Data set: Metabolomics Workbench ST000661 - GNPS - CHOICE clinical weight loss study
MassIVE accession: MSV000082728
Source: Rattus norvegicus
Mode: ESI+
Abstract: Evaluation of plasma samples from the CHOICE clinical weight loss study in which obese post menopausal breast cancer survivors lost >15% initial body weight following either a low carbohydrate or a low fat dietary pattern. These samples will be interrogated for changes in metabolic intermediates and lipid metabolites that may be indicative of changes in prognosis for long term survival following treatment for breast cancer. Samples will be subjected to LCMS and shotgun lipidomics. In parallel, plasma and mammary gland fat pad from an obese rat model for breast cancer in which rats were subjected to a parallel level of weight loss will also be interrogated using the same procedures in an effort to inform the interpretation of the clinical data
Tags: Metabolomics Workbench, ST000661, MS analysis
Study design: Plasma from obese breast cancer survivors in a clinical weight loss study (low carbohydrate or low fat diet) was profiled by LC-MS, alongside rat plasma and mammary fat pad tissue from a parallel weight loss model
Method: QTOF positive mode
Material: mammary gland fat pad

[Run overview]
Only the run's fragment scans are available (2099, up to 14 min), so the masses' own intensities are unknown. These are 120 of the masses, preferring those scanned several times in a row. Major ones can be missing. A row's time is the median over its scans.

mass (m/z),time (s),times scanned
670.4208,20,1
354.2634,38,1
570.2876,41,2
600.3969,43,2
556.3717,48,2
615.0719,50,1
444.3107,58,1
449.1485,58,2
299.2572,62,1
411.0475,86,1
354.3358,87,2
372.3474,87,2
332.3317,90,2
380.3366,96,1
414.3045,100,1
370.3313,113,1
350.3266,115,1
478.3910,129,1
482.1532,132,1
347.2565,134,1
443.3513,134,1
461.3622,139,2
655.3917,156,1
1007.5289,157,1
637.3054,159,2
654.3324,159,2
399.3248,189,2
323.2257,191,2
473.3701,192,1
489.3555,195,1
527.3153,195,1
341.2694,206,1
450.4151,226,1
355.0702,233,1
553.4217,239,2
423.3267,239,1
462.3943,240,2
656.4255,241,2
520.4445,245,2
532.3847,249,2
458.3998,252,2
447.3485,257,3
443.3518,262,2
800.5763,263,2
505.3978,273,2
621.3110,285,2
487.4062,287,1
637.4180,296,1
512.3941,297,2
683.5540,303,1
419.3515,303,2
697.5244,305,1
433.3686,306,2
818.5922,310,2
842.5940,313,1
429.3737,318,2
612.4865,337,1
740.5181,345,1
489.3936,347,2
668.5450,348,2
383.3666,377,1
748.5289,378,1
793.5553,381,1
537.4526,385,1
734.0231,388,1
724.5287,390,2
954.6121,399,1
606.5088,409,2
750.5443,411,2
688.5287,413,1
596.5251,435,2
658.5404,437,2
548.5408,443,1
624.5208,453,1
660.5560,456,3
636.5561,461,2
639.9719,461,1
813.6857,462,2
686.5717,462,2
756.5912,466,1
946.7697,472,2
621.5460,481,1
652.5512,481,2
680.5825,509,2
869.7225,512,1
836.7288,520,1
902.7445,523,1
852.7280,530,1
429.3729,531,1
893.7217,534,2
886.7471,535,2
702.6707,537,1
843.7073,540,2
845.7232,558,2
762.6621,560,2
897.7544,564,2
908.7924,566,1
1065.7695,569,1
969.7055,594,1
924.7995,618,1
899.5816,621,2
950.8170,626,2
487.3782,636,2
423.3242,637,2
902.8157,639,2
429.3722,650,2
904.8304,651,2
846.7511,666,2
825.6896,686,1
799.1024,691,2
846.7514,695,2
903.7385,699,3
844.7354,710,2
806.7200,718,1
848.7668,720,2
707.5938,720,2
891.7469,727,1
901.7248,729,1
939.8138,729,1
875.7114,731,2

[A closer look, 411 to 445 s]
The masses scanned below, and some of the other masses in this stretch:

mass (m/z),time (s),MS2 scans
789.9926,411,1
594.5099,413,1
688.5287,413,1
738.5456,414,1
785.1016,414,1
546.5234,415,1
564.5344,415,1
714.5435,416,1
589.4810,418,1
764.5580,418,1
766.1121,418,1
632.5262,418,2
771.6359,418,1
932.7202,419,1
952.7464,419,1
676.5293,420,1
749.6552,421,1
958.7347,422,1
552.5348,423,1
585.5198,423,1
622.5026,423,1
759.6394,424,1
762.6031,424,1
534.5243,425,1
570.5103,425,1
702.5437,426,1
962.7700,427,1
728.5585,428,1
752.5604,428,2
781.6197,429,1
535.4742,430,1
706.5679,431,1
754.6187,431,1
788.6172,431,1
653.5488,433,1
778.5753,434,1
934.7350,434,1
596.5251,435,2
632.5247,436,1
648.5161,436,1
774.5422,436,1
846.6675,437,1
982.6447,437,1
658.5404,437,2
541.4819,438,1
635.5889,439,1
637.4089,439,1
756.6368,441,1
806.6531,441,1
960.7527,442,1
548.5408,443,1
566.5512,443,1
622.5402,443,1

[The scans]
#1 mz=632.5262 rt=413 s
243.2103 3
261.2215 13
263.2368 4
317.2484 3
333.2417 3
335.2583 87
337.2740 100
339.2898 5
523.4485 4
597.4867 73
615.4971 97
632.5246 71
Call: [M+NH4]+ of DG 18:2_18:3, C39H66O5 (rule-based lipid annotation). Chain lengths come from the fragments; sn-positions and double-bond positions are open.
Annotated peaks: 261.2215: C18H29O+; 263.2368: C18H31O+; 335.2583: C21H35O3+; 337.2740: C21H37O3+; 339.2898: C21H39O3+; 597.4867: C39H65O4+ (H2O + NH3 lost); 615.4971: C39H67O5+ (NH3 lost); 632.5246: C39H70NO5+ (precursor)

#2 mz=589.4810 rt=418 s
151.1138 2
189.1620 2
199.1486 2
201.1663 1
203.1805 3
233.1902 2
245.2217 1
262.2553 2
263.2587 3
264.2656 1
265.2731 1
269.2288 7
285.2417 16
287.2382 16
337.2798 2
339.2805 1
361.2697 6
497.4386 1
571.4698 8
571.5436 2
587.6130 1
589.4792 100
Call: Tentative composition C37H65O5+.
Annotated peaks: 199.1486: C15H19+; 203.1805: C15H23+; 233.1902: C16H25O+; 285.2417: C17H33O3+; 287.2382: C20H31O+; 497.4386: C34H57O2+ (C3H8O3 lost); 571.4698: C37H63O4+ (H2O lost); 589.4792: C37H65O5+ (precursor)

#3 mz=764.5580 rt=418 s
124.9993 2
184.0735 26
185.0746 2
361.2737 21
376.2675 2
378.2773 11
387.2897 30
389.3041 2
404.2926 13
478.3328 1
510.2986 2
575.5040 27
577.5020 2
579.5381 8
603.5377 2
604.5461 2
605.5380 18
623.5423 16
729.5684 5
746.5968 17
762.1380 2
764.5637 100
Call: Composition C44H79NO7P+; not identified further. Confidence 0.98. Likely class: Glycerophospholipids.
Annotated peaks: 124.9993: C2H6O4P+; 184.0735: C5H15NO4P+; 361.2737: C23H37O3+; 387.2897: C25H39O3+; 389.3041: C25H41O3+; 478.3328: C24H49NO6P+; 510.2986: C27H45NO6P+; 575.5040: C37H67O4+ (C7H12NO3P lost); 603.5377: C39H71O4+ (C5H8NO3P lost); 623.5423: C42H71O3+ (C2H8NO4P lost); 764.5637: C44H79NO7P+ (precursor)

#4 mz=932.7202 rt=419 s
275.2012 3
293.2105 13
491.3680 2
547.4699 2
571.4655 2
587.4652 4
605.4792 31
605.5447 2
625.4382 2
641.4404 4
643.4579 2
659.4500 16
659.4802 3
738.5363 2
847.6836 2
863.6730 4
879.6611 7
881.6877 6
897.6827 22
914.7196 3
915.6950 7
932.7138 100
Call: Neutral losses: NH3 to 915.6950, H2O + NH3 to 897.6827.

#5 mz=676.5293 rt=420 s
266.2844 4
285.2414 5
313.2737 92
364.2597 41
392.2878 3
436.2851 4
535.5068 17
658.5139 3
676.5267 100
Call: Level 3: C37H74NO7P | [M+H]+ | PE O-32:1 or isomer.
Annotated peaks: 266.2844: C18H36N+; 285.2414: C17H33O3+; 313.2737: C19H37O3+; 364.2597: C18H39NO4P+; 676.5267: C37H75NO7P+ (precursor)

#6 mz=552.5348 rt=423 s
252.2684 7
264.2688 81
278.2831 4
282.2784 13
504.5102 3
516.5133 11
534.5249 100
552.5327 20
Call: The fragments point to ceramide: Cer 18:1;O2/17:0, C35H69NO3, [M+H]+.
Annotated peaks: 252.2684: C17H34N+; 264.2688: C18H34N+; 278.2831: C19H36N+; 282.2784: C18H36NO+; 516.5133: C35H66NO+ (2 H2O lost); 534.5249: C35H68NO2+ (H2O lost); 552.5327: C35H70NO3+ (precursor)

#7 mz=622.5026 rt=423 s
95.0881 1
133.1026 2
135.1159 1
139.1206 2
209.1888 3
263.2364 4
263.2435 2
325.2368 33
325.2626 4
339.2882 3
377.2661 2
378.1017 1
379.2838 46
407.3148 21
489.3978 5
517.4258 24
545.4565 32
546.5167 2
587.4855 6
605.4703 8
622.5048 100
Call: [M+NH4]+ of TG 34:3, C37H64O6 (rule-based lipid annotation). Sum composition; the individual chains are not resolved.
Annotated peaks: 209.1888: C14H25O+; 263.2364: C18H31O+; 325.2368: C19H33O4+; 339.2882: C21H39O3+; 379.2838: C23H39O4+; 407.3148: C25H43O4+; 517.4258: C33H57O4+ (C4H11NO2 lost); 545.4565: C35H61O4+ (C2H7NO2 lost); 622.5048: C37H68NO6+ (precursor)

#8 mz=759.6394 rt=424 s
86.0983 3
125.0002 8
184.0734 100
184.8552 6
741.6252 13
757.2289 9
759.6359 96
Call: Level 3: SM 38:1;O2 | C43H87N2O6P | [M+H]+.
Annotated peaks: 125.0002: C2H6O4P+; 184.0734: C5H15NO4P+; 741.6252: C43H86N2O5P+ (H2O lost); 759.6359: C43H88N2O6P+ (precursor)

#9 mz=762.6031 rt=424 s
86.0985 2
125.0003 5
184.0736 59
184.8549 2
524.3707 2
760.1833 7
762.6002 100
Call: Fragments are those of a phosphatidylcholine. Mass fits PC 34:0, C42H84NO8P, as [M+H]+. Only the total of carbons and double bonds is known.
Annotated peaks: 125.0003: C2H6O4P+; 184.0736: C5H15NO4P+; 762.6002: C42H85NO8P+ (precursor)

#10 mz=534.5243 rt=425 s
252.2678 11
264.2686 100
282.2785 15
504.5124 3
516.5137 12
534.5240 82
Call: Comes out with scan 6, and together they fit one molecule, C35H69NO3, as [M+H]+ there and [M+H-H2O]+ here. The ion is then C35H68NO2+.
Annotated peaks: 252.2678: C17H34N+; 264.2686: C18H34N+; 282.2785: C18H36NO+; 516.5137: C35H66NO+ (H2O lost); 534.5240: C35H68NO2+ (precursor)

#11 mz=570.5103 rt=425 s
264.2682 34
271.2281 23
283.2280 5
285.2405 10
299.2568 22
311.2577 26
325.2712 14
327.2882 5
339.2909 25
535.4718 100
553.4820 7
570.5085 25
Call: Composition C34H68NO5+; not identified further. Confidence 1.00. Likely class: Glycerolipids.
Annotated peaks: 264.2682: C18H34N+; 271.2281: C16H31O3+; 283.2280: C17H31O3+; 299.2568: C18H35O3+; 311.2577: C19H35O3+; 327.2882: C20H39O3+; 339.2909: C21H39O3+; 535.4718: C34H63O4+ (H2O + NH3 lost); 553.4820: C34H65O5+ (NH3 lost); 570.5085: C34H68NO5+ (precursor)

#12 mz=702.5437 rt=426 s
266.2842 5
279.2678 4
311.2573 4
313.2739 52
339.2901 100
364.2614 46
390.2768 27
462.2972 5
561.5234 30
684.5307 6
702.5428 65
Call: C39H77NO7P+; most likely C39H76NO7P as [M+H]+. No structure assigned. Confidence 1.00. Likely class: Glycerophospholipids.
Annotated peaks: 266.2842: C18H36N+; 279.2678: C19H35O+; 313.2739: C19H37O3+; 339.2901: C21H39O3+; 390.2768: C20H41NO4P+; 462.2972: C23H45NO6P+; 561.5234: C37H69O3+ (C2H8NO4P lost); 684.5307: C39H75NO6P+ (H2O lost); 702.5428: C39H77NO7P+ (precursor)

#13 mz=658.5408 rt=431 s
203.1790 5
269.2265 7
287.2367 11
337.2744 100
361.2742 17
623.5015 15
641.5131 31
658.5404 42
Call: diacylglycerol; DG 18:2_20:4; C41H68O5; [M+NH4]+. Chain lengths come from the fragments; sn-positions and double-bond positions are open.
Annotated peaks: 203.1790: C15H23+; 269.2265: C20H29+; 287.2367: C20H31O+; 337.2744: C21H37O3+; 361.2742: C23H37O3+; 623.5015: C41H67O4+ (H2O + NH3 lost); 641.5131: C41H69O5+ (NH3 lost); 658.5404: C41H72NO5+ (precursor)

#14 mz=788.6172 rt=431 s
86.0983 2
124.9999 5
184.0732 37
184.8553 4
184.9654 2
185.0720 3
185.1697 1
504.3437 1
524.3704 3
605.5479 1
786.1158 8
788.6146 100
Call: PC 36:1, C44H86NO8P, [M+H]+; phosphatidylcholine by its class-specific fragments. Only the total of carbons and double bonds is known.
Annotated peaks: 124.9999: C2H6O4P+; 184.0732: C5H15NO4P+; 524.3704: C26H55NO7P+; 788.6146: C44H87NO8P+ (precursor)

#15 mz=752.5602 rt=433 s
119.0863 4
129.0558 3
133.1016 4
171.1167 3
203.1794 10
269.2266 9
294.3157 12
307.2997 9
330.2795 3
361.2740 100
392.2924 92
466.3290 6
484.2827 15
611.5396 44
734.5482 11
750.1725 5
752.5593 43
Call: [M+H]+ of PE O-38:5, C43H78NO7P. Confidence 0.97.
Annotated peaks: 203.1794: C15H23+; 269.2266: C20H29+; 294.3157: C20H40N+; 307.2997: C21H39O+; 361.2740: C23H37O3+; 466.3290: C23H49NO6P+; 484.2827: C25H43NO6P+; 611.5396: C41H71O3+ (C2H8NO4P lost); 734.5482: C43H77NO6P+ (H2O lost); 752.5593: C43H79NO7P+ (precursor)

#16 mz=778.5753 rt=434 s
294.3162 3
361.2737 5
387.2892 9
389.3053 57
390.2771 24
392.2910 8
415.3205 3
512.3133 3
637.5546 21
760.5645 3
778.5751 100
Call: C45H81NO7P+; most likely C45H80NO7P as [M+H]+. No structure assigned. Confidence 0.97.
Annotated peaks: 294.3162: C20H40N+; 361.2737: C23H37O3+; 387.2892: C25H39O3+; 389.3053: C25H41O3+; 392.2910: C20H43NO4P+; 415.3205: C27H43O3+; 512.3133: C27H47NO6P+; 760.5645: C45H79NO6P+ (H2O lost); 778.5751: C45H81NO7P+ (precursor)

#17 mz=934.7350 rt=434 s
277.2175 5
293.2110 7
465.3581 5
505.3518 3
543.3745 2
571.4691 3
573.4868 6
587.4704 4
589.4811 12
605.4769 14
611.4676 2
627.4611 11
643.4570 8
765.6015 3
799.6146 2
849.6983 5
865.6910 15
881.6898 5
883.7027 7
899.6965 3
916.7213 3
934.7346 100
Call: Neutral losses: H2O to 916.7213, H2O + NH3 to 899.6965.

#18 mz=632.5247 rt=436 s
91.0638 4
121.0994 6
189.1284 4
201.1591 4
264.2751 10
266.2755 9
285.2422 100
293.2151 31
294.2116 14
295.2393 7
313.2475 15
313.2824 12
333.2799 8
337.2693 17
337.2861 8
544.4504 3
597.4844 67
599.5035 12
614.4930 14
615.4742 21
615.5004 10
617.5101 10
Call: Composition C39H70NO5+; not identified further. Confidence 0.98.
Annotated peaks: 285.2422: C17H33O3+; 293.2151: C21H27N+•; 333.2799: C22H37O2+; 597.4844: C39H65O4+ (H2O + NH3 lost); 614.4930: C39H66O5+•; 615.5004: C39H67O5+ (NH3 lost)

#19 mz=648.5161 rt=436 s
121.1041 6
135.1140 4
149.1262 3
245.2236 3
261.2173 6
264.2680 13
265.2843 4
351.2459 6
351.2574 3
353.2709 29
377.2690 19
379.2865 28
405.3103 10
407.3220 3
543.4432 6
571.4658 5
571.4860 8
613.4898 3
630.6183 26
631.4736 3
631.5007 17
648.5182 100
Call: No confident match or formula.

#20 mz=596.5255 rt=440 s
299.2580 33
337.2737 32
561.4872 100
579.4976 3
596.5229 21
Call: [M+NH4]+ of DG 15:0_18:2, C36H66O5 (rule-based lipid annotation).
Annotated peaks: 299.2580: C18H35O3+; 337.2737: C21H37O3+; 561.4872: C36H65O4+ (H2O + NH3 lost); 596.5229: C36H70NO5+ (precursor)

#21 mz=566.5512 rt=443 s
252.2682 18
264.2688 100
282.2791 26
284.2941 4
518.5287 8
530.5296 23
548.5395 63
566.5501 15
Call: Cer 18:1;O2/18:0, C36H71NO3, [M+H]+; ceramide by its class-specific fragments.
Annotated peaks: 252.2682: C17H34N+; 264.2688: C18H34N+; 282.2791: C18H36NO+; 284.2941: C18H38NO+; 518.5287: C35H68NO+ (CH4O2 lost); 530.5296: C36H68NO+ (2 H2O lost); 548.5395: C36H70NO2+ (H2O lost); 566.5501: C36H72NO3+ (precursor)

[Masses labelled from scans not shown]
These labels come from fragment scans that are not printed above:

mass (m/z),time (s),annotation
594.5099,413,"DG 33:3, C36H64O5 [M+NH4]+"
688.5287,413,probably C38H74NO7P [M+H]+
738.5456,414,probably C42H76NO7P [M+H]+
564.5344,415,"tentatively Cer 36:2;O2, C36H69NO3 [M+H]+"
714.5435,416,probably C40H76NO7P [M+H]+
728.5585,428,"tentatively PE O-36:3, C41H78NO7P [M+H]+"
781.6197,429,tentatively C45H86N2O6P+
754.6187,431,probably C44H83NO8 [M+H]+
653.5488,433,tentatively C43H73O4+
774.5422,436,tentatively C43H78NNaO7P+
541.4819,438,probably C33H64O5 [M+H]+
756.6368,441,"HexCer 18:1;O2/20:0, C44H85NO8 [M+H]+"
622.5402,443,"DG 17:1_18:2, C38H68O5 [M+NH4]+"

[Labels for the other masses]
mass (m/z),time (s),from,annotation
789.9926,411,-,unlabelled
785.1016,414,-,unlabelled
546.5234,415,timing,probably [M+H-H2O]+ of the molecule that gives 564.5344 (tentatively Cer 36:2;O2)
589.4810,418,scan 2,tentatively C37H65O5+
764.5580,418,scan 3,C44H79NO7P+
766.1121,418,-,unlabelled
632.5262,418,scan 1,"DG 18:2_18:3, C39H66O5 [M+NH4]+"
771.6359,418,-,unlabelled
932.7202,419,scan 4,unlabelled
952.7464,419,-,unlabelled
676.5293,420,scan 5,"tentatively PE O-32:1 or an isomer, C37H74NO7P [M+H]+"
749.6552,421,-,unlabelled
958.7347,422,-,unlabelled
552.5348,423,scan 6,"Cer 18:1;O2/17:0, C35H69NO3 [M+H]+"
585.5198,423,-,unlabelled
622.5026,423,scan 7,"TG 34:3, C37H64O6 [M+NH4]+"
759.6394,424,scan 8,"SM 38:1;O2, C43H87N2O6P [M+H]+"
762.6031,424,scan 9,"PC 34:0, C42H84NO8P [M+H]+"
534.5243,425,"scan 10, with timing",probably [M+H-H2O]+ of the molecule that gives 552.5348 (Cer 18:1;O2/17:0)
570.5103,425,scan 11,C34H68NO5+
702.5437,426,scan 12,probably C39H76NO7P [M+H]+
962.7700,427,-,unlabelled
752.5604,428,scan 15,"PE O-38:5, C43H78NO7P [M+H]+"
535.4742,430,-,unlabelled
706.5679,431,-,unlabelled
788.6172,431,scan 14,"PC 36:1, C44H86NO8P [M+H]+"
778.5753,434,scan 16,probably C45H80NO7P [M+H]+
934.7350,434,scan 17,unlabelled
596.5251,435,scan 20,"DG 15:0_18:2, C36H66O5 [M+NH4]+"
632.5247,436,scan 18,C39H70NO5+
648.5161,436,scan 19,unlabelled
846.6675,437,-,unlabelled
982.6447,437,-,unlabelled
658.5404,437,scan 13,"DG 18:2_20:4, C41H68O5 [M+NH4]+"
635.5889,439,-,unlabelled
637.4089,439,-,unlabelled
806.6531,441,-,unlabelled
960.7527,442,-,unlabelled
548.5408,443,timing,probably [M+H-H2O]+ of the molecule that gives 566.5512 (Cer 18:1;O2/18:0)
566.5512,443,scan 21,"Cer 18:1;O2/18:0, C36H71NO3 [M+H]+"

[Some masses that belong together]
- At 415 s, 2 masses probably come from one molecule, tentatively Cer 36:2;O2 (C36H69NO3): 564.5344 [M+H]+ and 546.5234 [M+H-H2O]+.
- At 423 s, 2 masses probably come from one molecule, Cer 18:1;O2/17:0 (C35H69NO3): 552.5348 [M+H]+ and 534.5243 [M+H-H2O]+.
- At 443 s, 2 masses probably come from one molecule, Cer 18:1;O2/18:0 (C36H71NO3): 566.5512 [M+H]+ and 548.5408 [M+H-H2O]+.